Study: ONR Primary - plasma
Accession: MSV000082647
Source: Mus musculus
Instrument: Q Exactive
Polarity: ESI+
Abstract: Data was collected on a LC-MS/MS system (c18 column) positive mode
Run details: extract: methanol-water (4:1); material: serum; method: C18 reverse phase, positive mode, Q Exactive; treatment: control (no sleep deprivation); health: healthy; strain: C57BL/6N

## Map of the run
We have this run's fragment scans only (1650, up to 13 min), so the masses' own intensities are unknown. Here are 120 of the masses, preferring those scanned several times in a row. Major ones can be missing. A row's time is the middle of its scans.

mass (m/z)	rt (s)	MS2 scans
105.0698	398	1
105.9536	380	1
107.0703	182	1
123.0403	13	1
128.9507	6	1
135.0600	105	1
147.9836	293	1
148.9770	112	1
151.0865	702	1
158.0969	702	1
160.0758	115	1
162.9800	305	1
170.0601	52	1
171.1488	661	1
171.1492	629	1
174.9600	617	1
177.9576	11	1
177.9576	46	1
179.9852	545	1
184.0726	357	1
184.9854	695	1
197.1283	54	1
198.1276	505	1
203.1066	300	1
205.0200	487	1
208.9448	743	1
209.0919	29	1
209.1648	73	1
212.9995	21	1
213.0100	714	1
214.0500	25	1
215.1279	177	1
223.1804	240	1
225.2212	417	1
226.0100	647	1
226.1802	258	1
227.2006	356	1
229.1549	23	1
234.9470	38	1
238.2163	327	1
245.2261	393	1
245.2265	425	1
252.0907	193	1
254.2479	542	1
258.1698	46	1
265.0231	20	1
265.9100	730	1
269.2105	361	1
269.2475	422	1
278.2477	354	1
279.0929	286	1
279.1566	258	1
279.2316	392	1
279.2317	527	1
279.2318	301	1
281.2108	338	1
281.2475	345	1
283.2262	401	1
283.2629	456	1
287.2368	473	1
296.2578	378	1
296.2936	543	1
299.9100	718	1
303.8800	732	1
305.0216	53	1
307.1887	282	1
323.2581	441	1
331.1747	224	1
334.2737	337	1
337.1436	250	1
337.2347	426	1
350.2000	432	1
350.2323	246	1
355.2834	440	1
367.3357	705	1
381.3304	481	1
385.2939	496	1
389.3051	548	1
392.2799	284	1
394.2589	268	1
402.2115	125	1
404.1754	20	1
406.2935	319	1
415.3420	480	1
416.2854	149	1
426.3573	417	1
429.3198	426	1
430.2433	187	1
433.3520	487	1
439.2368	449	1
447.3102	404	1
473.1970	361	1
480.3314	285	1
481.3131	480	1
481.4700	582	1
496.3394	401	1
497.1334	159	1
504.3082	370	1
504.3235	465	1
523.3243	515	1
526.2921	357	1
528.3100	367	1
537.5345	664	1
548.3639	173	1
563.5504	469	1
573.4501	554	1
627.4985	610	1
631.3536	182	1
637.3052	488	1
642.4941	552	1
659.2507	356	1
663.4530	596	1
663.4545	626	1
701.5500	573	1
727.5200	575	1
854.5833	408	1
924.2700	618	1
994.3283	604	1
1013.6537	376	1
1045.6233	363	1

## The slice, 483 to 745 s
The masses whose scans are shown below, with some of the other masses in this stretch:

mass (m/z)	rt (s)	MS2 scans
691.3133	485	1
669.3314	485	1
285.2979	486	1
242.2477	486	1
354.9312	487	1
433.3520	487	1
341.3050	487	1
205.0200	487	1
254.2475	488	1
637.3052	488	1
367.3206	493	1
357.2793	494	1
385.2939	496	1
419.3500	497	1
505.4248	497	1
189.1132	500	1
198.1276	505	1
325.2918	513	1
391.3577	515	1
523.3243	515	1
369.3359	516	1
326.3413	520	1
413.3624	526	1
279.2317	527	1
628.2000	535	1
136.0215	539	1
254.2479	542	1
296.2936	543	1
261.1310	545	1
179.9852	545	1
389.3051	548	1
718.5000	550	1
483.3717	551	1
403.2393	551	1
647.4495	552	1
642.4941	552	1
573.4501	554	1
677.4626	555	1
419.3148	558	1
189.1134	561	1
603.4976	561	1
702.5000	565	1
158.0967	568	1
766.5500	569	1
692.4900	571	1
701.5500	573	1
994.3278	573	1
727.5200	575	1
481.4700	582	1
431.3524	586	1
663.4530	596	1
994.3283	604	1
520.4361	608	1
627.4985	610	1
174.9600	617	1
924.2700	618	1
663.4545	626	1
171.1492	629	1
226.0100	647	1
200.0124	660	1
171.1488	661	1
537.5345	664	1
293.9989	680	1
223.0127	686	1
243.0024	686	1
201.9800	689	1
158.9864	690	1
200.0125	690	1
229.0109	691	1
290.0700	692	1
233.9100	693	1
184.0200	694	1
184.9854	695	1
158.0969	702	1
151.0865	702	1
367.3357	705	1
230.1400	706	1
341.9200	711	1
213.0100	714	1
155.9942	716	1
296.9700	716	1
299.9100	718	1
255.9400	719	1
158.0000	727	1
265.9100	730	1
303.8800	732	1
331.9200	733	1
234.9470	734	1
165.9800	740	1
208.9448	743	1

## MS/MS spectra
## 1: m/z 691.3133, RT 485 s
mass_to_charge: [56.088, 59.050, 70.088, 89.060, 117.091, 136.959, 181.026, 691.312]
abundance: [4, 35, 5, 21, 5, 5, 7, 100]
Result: C34H54NaO9P2+; most likely C34H54O9P2 as [M+Na]+. No structure assigned. This ion alone may not settle the call.
Peaks: 59.050 C3H7O+; 117.091 C6H13O2+; 691.312 precursor

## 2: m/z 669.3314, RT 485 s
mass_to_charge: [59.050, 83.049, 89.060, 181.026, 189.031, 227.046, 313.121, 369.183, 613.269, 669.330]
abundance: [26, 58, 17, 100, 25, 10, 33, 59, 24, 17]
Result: Appears at about the same time as scan 1, and together they fit one molecule, C34H54O9P2, as [M+Na]+ there and [M+H]+ here. That would make the ion C34H55O9P2+.
Peaks: 59.050 C3H7O+; 83.049 C5H7O+; 181.026 C5H10O5P+; 189.031 C7H10O4P+; 227.046 C10H12O4P+; 313.121 C15H22O5P+; 369.183 C19H30O5P+; 613.269 C30H47O9P2+ (C4H8 lost); 669.330 precursor
Candidates for C34H54O9P2 [M+H]+, with the chance of each: COP(=O)(OCC1(CO)COP(=O)(Oc2ccc(C(C)(C)C)cc2C(C)(C)C)OC1)Oc1ccc(C(C)(C)C)cc1C(C)(C)C (in silico): 19%; something else: 81%

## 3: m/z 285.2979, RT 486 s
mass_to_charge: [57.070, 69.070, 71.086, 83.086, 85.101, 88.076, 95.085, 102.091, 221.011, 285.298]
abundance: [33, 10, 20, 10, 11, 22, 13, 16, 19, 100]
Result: Low-mass fragments fit 85.101 C6H13+, 83.086 C6H11+, 71.086 C5H11+, 69.070 C5H9+, 57.070 C4H9+. Formula: undetermined. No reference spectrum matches.

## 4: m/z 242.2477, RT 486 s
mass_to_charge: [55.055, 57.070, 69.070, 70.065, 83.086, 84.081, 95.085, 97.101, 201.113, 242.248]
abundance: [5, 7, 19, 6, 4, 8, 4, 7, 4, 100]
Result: C15H32NO+; most likely C15H31NO as [M+H]+. No structure assigned.
Peaks: 55.055 C4H7+ (C11H25NO lost); 57.070 C4H9+ (C11H23NO lost); 69.070 C5H9+ (C10H23NO lost); 70.065 C4H8N+ (C11H24O lost); 83.086 C6H11+ (C9H21NO lost); 84.081 C5H10N+ (C10H22O lost); 95.085 C7H11+; 97.101 C7H13+ (C8H19NO lost); 242.248 precursor
Candidates for C15H31NO [M+H]+, with the chance of each: octapinol, CCCC(CCC)CC1CCN(CCO)CC1: 8%; 3-(dodec-1-enylamino)propan-1-ol, CCCCCCCCCCC=CNCCCO: 4%; something else: 88%

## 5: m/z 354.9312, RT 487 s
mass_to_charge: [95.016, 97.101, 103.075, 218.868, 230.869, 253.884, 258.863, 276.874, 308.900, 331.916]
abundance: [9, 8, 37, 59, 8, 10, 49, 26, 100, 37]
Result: Likely inorganic or metal-containing ion.

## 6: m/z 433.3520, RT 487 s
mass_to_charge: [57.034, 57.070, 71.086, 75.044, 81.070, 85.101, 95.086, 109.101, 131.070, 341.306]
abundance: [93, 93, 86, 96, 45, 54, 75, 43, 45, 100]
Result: [M+H]+ of C24H48O6; a weak lead is 3-(2,3-Dihydroxypropoxy)-2-hydroxypropyl stearate, CCCCCCCCCCCCCCCCCC(=O)OCC(O)COCC(O)CO or something close to it.
Peaks: 57.034 C3H5O+; 57.070 C4H9+; 71.086 C5H11+; 75.044 C3H7O2+; 81.070 C6H9+; 85.101 C6H13+; 95.086 C7H11+; 109.101 C8H13+; 131.070 C6H11O3+; 341.306 C21H41O3+ (C3H8O3 lost)

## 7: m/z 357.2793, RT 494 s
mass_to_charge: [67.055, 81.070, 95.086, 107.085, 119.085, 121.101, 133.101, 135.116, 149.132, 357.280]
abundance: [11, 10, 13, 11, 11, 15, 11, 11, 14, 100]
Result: Composition C24H37O2+; not identified further.
Peaks: 67.055 C5H7+; 81.070 C6H9+; 95.086 C7H11+; 107.085 C8H11+; 119.085 C9H11+; 121.101 C9H13+; 133.101 C10H13+; 135.116 C10H15+; 149.132 C11H17+; 357.280 precursor

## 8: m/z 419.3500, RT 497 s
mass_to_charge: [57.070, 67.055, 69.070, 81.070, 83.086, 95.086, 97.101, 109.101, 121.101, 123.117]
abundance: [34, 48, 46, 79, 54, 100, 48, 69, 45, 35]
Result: Composition C27H47O3+; not identified further.
Peaks: 57.070 C4H9+; 67.055 C5H7+; 69.070 C5H9+; 81.070 C6H9+; 83.086 C6H11+; 95.086 C7H11+; 97.101 C7H13+; 109.101 C8H13+; 121.101 C9H13+; 123.117 C9H15+

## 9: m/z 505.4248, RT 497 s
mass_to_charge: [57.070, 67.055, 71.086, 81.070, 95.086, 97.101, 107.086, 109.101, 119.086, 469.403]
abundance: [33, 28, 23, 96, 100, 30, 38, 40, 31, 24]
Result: Ion formula probably C32H57O4+.
Peaks: 57.070 C4H9+; 67.055 C5H7+; 71.086 C5H11+; 81.070 C6H9+; 95.086 C7H11+; 97.101 C7H13+; 107.086 C8H11+; 109.101 C8H13+; 119.086 C9H11+; 469.403 C32H53O2+ (2 H2O lost)

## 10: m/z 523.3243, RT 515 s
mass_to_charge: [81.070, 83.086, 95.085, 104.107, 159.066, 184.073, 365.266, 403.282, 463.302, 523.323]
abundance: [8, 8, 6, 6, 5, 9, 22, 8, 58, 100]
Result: C27H48NaO8+; most likely C27H48O8 as [M+Na]+. No structure assigned.
Peaks: 81.070 C6H9+; 83.086 C6H11+; 95.085 C7H11+; 159.066 C7H11O4+; 365.266 C20H38NaO4+ (C7H10O4 lost); 403.282 C23H40NaO4+ (C4H8O4 lost); 463.302 C25H44NaO6+ (C2H4O2 lost); 523.323 precursor
Candidates for C27H48O8 [M+Na]+, with the chance of each: 2,3-diacetyloxypropyl 12-acetyloxyoctadecanoate, CCCCCCC(CCCCCCCCCCC(=O)OCC(COC(C)=O)OC(C)=O)OC(C)=O: 11%; CCCCCCCC(CCCCCCCCCC(=O)OCC(COC(C)=O)OC(C)=O)OC(C)=O: 5%; 2,3-diacetyloxypropyl 3-acetyloxyoctadecanoate, CCCCCCCCCCCCCCCC(CC(=O)OCC(COC(C)=O)OC(C)=O)OC(C)=O: 3%; something else: 81%

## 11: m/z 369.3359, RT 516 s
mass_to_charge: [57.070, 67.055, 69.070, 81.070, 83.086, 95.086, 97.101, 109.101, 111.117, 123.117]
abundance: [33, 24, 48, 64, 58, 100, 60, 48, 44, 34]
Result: Composition C23H45O3+; not identified further.
Peaks: 57.070 C4H9+; 67.055 C5H7+; 69.070 C5H9+; 81.070 C6H9+; 83.086 C6H11+; 95.086 C7H11+; 97.101 C7H13+; 109.101 C8H13+; 111.117 C8H15+; 123.117 C9H15+

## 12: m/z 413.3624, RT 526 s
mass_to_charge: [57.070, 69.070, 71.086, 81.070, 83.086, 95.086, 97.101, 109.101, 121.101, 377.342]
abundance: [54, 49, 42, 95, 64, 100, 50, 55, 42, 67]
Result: C25H49O4+; most likely C25H48O4 as [M+H]+. No structure assigned.
Peaks: 57.070 C4H9+; 69.070 C5H9+; 71.086 C5H11+; 81.070 C6H9+; 83.086 C6H11+; 95.086 C7H11+; 97.101 C7H13+; 109.101 C8H13+; 121.101 C9H13+; 377.342 C25H45O2+ (2 H2O lost)
Candidates for C25H48O4 [M+H]+, with the chance of each: Pentacosanedioic acid, O=C(O)CCCCCCCCCCCCCCCCCCCCCCCC(=O)O: 44%; 2,2,4-tri(propan-2-yl)hexadecanedioic acid, CC(C)C(CCCCCCCCCCCC(=O)O)CC(C(=O)O)(C(C)C)C(C)C: 3%; something else: 53%

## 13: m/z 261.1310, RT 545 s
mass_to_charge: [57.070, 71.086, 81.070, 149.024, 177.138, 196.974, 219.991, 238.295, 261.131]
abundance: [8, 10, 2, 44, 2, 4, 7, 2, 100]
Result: Low-mass fragments fit 71.086 C5H11+, 57.070 C4H9+. Formula: undetermined. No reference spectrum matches.

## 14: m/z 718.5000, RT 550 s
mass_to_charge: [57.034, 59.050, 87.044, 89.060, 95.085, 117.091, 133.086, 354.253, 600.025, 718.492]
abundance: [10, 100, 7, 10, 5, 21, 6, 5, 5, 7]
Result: Low-mass fragments fit 133.086 C6H13O3+, 117.091 C6H13O2+, 95.085 C7H11+, 89.060 C4H9O2+, 87.044 C4H7O2+, 59.050 C3H7O+, 57.034 C3H5O+. Tentative formulas, best first: C38H73NO9P+ 0.43; C40H68N3O8+ 0.09. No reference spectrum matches.

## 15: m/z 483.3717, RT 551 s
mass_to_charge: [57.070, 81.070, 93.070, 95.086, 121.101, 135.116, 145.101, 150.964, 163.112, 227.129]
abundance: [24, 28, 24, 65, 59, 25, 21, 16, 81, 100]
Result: Low-mass fragments fit 163.112 C11H15O+, 145.101 C11H13+, 135.116 C10H15+, 121.101 C9H13+, 95.086 C7H11+, 93.070 C7H9+, 81.070 C6H9+, 57.070 C4H9+. Formula: undetermined. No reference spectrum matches.

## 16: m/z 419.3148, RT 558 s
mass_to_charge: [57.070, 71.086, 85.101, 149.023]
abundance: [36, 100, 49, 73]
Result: C26H43O4+ fits the precursor's mass; [M+H]+ of C26H42O4. Structure not assigned.
Peaks: 57.070 C4H9+; 71.086 C5H11+; 85.101 C6H13+; 149.023 C8H5O3+

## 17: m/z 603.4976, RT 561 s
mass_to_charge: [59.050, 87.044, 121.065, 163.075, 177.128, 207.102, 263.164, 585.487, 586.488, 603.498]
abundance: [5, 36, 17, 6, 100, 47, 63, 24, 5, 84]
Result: Formula C38H66O5 ([M+H]+), rings plus double bonds: 6. No structure assigned.
Peaks: 59.050 C3H7O+; 87.044 C4H7O2+; 121.065 C8H9O+; 163.075 C10H11O2+; 177.128 C12H17O+; 207.102 C12H15O3+; 263.164 C16H23O3+; 585.487 C38H65O4+ (H2O lost); 603.498 precursor

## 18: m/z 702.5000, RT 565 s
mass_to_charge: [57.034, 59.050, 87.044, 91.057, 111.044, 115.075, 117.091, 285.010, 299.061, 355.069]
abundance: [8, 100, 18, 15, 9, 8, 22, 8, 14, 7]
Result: Low-mass fragments fit 117.091 C6H13O2+, 115.075 C6H11O2+, 111.044 C6H7O2+, 87.044 C4H7O2+, 59.050 C3H7O+, 57.034 C3H5O+. Formula: undetermined. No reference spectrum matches.

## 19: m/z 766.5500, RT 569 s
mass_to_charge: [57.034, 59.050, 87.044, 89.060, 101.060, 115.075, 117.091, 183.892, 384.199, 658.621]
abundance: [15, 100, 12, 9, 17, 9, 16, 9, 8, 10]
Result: Low-mass fragments fit 117.091 C6H13O2+, 115.075 C6H11O2+, 101.060 C5H9O2+, 89.060 C4H9O2+, 87.044 C4H7O2+, 59.050 C3H7O+, 57.034 C3H5O+. Formula: undetermined. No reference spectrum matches.

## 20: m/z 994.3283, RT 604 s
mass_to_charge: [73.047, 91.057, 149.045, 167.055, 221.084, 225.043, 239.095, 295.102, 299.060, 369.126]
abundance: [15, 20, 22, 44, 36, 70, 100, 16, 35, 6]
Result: Likely siloxane background ion.

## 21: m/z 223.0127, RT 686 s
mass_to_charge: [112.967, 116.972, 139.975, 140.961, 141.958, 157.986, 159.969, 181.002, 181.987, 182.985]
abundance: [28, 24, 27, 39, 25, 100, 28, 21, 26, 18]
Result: Likely inorganic or metal-containing ion.

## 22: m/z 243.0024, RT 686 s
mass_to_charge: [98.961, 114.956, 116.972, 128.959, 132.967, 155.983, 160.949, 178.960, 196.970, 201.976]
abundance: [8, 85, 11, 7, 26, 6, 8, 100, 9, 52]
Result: Likely inorganic or metal-containing ion.

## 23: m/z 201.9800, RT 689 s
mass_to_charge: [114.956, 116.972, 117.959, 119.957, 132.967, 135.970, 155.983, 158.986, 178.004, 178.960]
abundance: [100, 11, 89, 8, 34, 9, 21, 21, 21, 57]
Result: Likely inorganic or metal-containing ion.

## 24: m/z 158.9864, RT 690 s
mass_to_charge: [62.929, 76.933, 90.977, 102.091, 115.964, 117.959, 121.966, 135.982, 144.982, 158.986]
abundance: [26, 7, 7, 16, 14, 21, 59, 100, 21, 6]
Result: Likely inorganic or metal-containing ion.

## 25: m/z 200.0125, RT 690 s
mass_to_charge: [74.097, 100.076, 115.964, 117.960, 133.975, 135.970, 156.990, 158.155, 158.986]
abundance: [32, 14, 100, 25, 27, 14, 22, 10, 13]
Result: Likely inorganic or metal-containing ion.

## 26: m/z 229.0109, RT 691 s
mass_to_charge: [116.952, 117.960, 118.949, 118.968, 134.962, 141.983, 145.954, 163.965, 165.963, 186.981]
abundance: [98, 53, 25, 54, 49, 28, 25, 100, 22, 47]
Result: Likely inorganic or metal-containing ion.

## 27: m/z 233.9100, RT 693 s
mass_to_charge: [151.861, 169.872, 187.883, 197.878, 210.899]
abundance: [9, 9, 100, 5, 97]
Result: Likely inorganic or metal-containing ion.

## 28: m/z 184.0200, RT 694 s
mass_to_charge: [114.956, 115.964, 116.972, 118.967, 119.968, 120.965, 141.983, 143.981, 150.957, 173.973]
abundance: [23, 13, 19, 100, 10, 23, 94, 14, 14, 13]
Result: Likely inorganic or metal-containing ion.

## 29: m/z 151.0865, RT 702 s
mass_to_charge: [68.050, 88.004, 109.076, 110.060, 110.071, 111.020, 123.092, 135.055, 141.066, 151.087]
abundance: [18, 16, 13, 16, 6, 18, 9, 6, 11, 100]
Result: Composition C8H11N2O+; not identified further.
Peaks: 68.050 C4H6N+ (C4H5NO lost); 109.076 C6H9N2+ (C2H2O lost); 110.060 C6H8NO+ (C2H3N lost); 123.092 C7H11N2+ (CO lost); 135.055 C7H7N2O+ (CH4 lost); 151.087 precursor

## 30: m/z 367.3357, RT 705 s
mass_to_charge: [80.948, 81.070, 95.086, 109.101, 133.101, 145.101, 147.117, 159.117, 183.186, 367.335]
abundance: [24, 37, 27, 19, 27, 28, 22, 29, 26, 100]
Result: Composition C27H43+; not identified further. Likely class: Steroids and steroid derivatives.
Peaks: 81.070 C6H9+; 95.086 C7H11+; 109.101 C8H13+; 133.101 C10H13+; 145.101 C11H13+; 147.117 C11H15+; 159.117 C12H15+; 367.335 precursor

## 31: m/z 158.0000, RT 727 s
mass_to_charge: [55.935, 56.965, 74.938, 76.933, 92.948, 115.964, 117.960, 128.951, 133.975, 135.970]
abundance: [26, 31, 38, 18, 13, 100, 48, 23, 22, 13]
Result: Likely inorganic or metal-containing ion.

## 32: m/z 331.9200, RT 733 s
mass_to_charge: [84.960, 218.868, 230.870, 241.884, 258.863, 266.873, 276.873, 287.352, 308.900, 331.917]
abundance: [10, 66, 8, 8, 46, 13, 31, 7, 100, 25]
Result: Likely inorganic or metal-containing ion.

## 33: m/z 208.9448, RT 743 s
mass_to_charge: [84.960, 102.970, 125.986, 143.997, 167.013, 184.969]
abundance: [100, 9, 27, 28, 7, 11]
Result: Likely inorganic or metal-containing ion.

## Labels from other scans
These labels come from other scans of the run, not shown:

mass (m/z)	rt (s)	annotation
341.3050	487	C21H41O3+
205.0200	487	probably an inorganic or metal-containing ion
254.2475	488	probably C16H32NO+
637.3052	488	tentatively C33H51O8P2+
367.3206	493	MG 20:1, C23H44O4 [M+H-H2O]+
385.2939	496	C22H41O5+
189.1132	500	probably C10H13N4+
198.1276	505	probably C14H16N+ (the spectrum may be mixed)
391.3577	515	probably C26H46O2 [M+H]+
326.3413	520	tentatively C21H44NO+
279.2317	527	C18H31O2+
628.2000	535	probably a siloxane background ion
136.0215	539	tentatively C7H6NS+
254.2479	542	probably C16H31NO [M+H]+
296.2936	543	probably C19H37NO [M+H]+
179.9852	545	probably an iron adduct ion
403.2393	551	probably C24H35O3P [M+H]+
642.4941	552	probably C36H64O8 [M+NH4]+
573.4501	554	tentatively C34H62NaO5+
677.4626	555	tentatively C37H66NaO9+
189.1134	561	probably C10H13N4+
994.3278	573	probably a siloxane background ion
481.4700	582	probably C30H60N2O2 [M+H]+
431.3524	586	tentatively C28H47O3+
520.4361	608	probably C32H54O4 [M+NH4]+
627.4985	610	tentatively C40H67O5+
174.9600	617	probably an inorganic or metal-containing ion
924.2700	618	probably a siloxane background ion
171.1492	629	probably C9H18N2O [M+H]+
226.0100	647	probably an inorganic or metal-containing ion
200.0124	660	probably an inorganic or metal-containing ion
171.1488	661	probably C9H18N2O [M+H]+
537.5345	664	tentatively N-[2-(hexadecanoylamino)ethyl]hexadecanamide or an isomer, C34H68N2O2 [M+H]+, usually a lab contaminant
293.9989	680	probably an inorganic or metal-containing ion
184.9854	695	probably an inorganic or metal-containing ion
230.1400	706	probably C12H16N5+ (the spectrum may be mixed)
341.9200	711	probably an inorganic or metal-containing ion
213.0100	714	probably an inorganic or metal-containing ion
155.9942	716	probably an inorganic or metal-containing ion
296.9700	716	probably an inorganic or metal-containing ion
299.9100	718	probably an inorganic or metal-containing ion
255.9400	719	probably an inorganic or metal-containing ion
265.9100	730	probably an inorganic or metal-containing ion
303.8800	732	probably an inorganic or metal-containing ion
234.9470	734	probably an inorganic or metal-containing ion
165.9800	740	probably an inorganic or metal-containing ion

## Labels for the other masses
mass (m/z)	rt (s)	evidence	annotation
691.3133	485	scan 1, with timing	probably [M+Na]+ of the molecule that gives 669.3314 (C34H54O9P2)
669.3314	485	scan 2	probably C34H54O9P2 [M+H]+
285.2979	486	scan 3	unlabelled
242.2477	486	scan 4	probably C15H31NO [M+H]+
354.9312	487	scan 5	probably an inorganic or metal-containing ion
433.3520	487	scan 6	tentatively 3-(2,3-Dihydroxypropoxy)-2-hydroxypropyl stearate or an isomer, C24H48O6 [M+H]+, usually a lab contaminant
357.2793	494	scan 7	C24H37O2+
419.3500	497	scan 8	C27H47O3+
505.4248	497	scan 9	tentatively C32H57O4+
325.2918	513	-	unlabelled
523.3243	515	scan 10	probably C27H48O8 [M+Na]+
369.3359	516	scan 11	C23H45O3+
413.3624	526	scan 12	probably C25H48O4 [M+H]+
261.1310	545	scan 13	unlabelled
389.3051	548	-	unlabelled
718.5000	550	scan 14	unlabelled
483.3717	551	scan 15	unlabelled
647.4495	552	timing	probably [M+Na]+ of the molecule that gives 642.4941 (C36H64O8)
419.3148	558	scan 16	probably C26H42O4 [M+H]+
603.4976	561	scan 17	probably C38H66O5 [M+H]+
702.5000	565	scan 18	unlabelled
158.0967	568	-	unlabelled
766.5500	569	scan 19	unlabelled
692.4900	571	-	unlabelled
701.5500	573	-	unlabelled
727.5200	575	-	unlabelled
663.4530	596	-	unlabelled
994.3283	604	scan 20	probably a siloxane background ion
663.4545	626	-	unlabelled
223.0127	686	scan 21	probably an inorganic or metal-containing ion
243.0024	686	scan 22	probably an inorganic or metal-containing ion
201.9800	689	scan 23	probably an inorganic or metal-containing ion
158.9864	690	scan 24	probably an inorganic or metal-containing ion
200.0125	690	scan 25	probably an inorganic or metal-containing ion
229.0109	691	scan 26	probably an inorganic or metal-containing ion
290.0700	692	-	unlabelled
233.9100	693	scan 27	probably an inorganic or metal-containing ion
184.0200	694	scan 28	probably an inorganic or metal-containing ion
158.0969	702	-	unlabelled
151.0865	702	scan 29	C8H11N2O+
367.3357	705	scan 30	C27H43+
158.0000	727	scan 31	probably an inorganic or metal-containing ion
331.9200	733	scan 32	probably an inorganic or metal-containing ion
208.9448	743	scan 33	probably an inorganic or metal-containing ion

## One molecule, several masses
- At 485 s, 2 masses probably come from one molecule, C34H54O9P2: 669.3314 [M+H]+ and 691.3133 [M+Na]+.
- At 552 s, 2 masses probably come from one molecule, C36H64O8: 642.4941 [M+NH4]+ and 647.4495 [M+Na]+.